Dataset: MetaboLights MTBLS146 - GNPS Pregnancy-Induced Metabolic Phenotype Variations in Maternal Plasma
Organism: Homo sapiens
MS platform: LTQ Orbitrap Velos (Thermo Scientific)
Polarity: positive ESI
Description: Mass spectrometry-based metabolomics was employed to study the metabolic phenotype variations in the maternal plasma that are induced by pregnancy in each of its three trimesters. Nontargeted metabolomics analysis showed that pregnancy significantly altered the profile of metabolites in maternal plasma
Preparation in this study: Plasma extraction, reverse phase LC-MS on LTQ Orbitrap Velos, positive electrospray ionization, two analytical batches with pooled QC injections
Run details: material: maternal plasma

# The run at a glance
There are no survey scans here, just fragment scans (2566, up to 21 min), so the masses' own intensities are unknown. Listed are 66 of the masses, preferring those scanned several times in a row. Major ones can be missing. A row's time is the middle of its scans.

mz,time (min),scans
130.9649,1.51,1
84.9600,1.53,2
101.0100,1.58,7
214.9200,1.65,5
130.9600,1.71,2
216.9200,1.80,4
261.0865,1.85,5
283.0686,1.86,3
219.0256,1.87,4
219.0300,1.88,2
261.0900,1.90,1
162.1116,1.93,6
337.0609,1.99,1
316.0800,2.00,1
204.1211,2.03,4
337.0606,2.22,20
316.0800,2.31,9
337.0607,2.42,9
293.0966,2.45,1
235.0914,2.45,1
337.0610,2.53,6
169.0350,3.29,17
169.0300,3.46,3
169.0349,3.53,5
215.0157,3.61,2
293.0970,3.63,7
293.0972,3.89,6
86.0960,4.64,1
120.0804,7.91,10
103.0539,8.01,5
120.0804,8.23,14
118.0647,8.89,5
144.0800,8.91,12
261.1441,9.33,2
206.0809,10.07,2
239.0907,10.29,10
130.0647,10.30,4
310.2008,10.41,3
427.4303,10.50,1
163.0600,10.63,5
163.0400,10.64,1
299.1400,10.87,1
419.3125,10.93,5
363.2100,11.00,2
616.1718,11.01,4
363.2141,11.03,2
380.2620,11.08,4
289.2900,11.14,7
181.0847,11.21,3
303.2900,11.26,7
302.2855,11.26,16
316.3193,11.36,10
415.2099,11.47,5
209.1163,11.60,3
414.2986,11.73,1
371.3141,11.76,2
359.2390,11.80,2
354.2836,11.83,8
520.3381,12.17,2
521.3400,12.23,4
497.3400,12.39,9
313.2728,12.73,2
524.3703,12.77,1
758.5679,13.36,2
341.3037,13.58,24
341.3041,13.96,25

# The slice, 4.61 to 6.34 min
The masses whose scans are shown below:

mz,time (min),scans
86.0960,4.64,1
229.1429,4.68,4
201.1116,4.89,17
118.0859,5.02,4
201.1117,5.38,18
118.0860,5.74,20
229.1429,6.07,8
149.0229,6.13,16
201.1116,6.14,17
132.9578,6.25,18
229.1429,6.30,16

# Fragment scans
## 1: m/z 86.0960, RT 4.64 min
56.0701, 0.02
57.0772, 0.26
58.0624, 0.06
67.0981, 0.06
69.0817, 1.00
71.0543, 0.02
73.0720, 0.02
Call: Ion formula probably C5H12N+. This scan alone may not settle the call. Some main peaks are unassigned, so the spectrum may be mixed.

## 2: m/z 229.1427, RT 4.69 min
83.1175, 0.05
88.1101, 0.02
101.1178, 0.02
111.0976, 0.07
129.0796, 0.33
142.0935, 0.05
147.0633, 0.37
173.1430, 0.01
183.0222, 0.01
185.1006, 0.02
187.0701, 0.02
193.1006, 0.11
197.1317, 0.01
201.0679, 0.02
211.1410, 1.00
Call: Ion formula probably C12H21O4+. This scan alone may not settle the call. Some main peaks are unassigned, so the spectrum may be mixed.

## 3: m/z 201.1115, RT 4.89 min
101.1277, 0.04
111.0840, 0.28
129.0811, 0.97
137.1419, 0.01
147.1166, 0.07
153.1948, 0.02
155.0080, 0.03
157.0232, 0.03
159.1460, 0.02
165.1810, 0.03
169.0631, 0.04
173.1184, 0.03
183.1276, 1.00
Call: Ion formula probably C10H17O4+. This scan alone may not settle the call. Some main peaks are unassigned, so the spectrum may be mixed.

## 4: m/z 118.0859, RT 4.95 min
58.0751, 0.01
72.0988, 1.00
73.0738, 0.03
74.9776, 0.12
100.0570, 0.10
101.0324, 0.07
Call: Composition C5H12NO2+; not identified further. Some main peaks are unassigned, so the spectrum may be mixed.

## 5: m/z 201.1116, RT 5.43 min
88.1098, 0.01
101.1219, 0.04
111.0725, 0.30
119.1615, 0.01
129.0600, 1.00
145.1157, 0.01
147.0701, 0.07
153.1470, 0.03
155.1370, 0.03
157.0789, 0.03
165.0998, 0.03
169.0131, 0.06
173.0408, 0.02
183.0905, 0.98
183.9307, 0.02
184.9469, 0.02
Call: Ion formula probably C10H17O4+. This scan alone may not settle the call. Some main peaks are unassigned, so the spectrum may be mixed.

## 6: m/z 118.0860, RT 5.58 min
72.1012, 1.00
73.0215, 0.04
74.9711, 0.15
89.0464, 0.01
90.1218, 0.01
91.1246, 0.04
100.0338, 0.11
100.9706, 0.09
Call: Ion formula probably C5H12NO2+. Some main peaks are unassigned, so the spectrum may be mixed.

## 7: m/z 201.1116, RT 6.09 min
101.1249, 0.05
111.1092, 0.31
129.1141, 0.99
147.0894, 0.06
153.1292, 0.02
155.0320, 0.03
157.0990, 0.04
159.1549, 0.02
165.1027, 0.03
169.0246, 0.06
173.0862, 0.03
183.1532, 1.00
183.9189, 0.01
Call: Ion formula probably C10H17O4+. This scan alone may not settle the call. Some main peaks are unassigned, so the spectrum may be mixed.

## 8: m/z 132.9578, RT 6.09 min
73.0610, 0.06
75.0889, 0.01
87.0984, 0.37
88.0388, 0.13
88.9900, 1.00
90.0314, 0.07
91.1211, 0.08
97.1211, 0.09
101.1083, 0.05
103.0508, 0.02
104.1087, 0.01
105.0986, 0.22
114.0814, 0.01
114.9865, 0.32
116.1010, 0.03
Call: Reads as inorganic or metal-containing ion. This scan alone may not settle the call.

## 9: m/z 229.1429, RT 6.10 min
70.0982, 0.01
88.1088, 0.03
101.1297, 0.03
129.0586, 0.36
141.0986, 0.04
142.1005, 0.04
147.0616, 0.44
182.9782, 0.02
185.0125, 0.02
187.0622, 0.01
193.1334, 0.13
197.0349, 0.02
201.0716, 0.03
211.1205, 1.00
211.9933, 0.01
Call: Composition C12H21O4+; not identified further. This scan alone may not settle the call. Some main peaks are unassigned, so the spectrum may be mixed.

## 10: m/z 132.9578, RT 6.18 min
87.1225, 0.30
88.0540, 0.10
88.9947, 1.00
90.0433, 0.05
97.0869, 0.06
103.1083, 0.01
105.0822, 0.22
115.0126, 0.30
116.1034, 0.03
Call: Reads as inorganic or metal-containing ion. This scan alone may not settle the call.

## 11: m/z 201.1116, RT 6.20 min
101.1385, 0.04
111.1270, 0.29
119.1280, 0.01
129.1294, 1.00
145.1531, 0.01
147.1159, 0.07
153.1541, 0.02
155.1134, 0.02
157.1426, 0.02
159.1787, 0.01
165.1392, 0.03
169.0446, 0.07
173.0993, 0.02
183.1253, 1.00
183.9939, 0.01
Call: Ion formula probably C10H17O4+. This scan alone may not settle the call. Some main peaks are unassigned, so the spectrum may be mixed.

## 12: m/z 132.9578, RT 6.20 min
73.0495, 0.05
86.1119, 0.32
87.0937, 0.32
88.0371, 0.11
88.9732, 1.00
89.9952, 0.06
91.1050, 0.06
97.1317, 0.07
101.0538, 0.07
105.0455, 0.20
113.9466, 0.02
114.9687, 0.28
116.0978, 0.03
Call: Reads as inorganic or metal-containing ion. This scan alone may not settle the call.

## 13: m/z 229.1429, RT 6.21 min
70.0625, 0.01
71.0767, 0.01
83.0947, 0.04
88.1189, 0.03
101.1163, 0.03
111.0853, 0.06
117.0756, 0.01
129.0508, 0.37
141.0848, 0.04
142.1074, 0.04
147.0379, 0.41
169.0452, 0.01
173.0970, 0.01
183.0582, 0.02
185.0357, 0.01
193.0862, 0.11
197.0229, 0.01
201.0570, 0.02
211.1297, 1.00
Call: Composition C12H21O4+; not identified further. This scan alone may not settle the call.

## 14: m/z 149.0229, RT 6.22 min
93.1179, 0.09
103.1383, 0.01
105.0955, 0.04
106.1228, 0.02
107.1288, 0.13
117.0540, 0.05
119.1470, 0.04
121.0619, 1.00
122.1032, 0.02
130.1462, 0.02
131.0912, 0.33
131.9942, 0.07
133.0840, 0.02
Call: Ion formula probably C8H5O3+. This scan alone may not settle the call. Some main peaks are unassigned, so the spectrum may be mixed.

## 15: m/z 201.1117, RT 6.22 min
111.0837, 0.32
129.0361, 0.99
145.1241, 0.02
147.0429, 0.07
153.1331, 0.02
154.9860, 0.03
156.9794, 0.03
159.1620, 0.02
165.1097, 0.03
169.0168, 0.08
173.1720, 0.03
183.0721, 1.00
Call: Ion formula probably C10H17O4+. This scan alone may not settle the call. Some main peaks are unassigned, so the spectrum may be mixed.

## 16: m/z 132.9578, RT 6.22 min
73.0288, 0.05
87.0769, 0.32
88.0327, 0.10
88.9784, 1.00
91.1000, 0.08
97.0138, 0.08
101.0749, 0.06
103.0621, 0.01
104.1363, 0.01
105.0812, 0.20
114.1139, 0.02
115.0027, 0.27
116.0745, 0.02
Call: Reads as inorganic or metal-containing ion. This scan alone may not settle the call.

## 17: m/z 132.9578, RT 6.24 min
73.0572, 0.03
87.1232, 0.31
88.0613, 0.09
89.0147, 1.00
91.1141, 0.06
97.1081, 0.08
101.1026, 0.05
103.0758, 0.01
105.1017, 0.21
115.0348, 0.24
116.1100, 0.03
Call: Reads as inorganic or metal-containing ion. This scan alone may not settle the call.

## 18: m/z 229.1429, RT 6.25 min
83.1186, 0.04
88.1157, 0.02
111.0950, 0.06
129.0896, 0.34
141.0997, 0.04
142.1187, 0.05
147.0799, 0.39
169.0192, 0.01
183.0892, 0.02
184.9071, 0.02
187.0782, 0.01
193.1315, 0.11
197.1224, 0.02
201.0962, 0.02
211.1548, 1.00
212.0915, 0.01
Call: Ion formula probably C12H21O4+. This scan alone may not settle the call. Some main peaks are unassigned, so the spectrum may be mixed.

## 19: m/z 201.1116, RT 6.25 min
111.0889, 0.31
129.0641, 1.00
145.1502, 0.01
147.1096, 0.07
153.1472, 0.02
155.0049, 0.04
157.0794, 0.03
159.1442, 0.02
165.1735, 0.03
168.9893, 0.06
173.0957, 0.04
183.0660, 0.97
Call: Ion formula probably C10H17O4+. This scan alone may not settle the call. Some main peaks are unassigned, so the spectrum may be mixed.

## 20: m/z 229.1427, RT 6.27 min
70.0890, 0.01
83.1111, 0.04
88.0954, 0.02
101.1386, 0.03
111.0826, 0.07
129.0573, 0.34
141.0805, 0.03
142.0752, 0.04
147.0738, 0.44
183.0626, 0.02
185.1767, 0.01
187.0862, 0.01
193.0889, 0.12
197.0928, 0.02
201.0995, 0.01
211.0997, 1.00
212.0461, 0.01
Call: Ion formula probably C12H21O4+. This scan alone may not settle the call. Some main peaks are unassigned, so the spectrum may be mixed.

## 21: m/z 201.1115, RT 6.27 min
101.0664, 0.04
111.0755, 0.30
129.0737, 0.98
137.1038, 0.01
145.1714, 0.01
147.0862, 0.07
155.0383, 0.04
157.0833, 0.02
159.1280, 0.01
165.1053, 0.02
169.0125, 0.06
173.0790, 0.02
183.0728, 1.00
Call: Ion formula probably C10H17O4+. This scan alone may not settle the call. Some main peaks are unassigned, so the spectrum may be mixed.

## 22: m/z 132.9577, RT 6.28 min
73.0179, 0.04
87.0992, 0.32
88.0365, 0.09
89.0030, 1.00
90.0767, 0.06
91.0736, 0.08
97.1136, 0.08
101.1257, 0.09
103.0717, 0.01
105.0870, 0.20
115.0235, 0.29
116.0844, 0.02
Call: Reads as inorganic or metal-containing ion. This scan alone may not settle the call.

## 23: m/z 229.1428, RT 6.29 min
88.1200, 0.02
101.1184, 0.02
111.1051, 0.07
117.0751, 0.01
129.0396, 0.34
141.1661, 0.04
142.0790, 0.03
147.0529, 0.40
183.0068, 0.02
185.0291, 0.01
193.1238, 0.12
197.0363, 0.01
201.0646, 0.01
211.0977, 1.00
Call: Composition C12H21O4+; not identified further. This scan alone may not settle the call. Some main peaks are unassigned, so the spectrum may be mixed.

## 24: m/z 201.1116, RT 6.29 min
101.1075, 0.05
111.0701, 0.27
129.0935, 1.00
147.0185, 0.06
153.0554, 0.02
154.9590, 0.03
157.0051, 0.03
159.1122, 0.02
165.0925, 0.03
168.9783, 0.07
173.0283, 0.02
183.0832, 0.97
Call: Ion formula probably C10H17O4+. This scan alone may not settle the call. Some main peaks are unassigned, so the spectrum may be mixed.

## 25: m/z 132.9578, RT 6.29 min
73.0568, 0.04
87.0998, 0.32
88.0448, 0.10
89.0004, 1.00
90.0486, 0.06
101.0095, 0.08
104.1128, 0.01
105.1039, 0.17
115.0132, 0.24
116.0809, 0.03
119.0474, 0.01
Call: Reads as inorganic or metal-containing ion. This scan alone may not settle the call.

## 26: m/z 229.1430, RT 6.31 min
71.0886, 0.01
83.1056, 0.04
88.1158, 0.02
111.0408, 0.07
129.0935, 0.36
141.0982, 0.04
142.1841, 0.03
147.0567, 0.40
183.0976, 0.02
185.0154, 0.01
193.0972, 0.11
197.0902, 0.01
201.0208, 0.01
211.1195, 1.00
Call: Composition C12H21O4+; not identified further. This scan alone may not settle the call. Some main peaks are unassigned, so the spectrum may be mixed.

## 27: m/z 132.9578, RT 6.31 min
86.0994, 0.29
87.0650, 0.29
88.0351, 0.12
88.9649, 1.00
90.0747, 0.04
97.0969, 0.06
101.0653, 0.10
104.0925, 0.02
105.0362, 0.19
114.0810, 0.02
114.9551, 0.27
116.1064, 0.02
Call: Reads as inorganic or metal-containing ion. This scan alone may not settle the call.

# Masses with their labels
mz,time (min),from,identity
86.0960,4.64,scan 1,tentatively C5H12N+ (the spectrum may be mixed)
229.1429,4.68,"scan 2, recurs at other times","tentatively C12H21O4+ (the spectrum may be mixed) (perhaps background, or a peak's tail)"
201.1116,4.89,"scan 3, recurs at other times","tentatively C10H17O4+ (the spectrum may be mixed) (perhaps background, or a peak's tail)"
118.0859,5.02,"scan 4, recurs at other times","probably C5H12NO2+ (the spectrum may be mixed) (perhaps background, or a peak's tail)"
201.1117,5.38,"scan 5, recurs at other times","tentatively C10H17O4+ (the spectrum may be mixed) (perhaps background, or a peak's tail)"
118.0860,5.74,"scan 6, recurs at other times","tentatively C5H12NO2+ (the spectrum may be mixed) (perhaps background, or a peak's tail)"
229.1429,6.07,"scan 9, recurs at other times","probably C12H21O4+ (the spectrum may be mixed) (perhaps background, or a peak's tail)"
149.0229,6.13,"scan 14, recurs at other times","tentatively C8H5O3+ (the spectrum may be mixed) (perhaps background, or a peak's tail)"
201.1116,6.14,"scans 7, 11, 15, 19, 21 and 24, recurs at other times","tentatively C10H17O4+ (the spectrum may be mixed) (perhaps background, or a peak's tail)"
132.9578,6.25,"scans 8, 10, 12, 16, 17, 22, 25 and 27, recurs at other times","probably an inorganic or metal-containing ion (perhaps background, or a peak's tail)"
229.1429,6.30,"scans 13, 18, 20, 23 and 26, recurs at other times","probably C12H21O4+ (perhaps background, or a peak's tail)"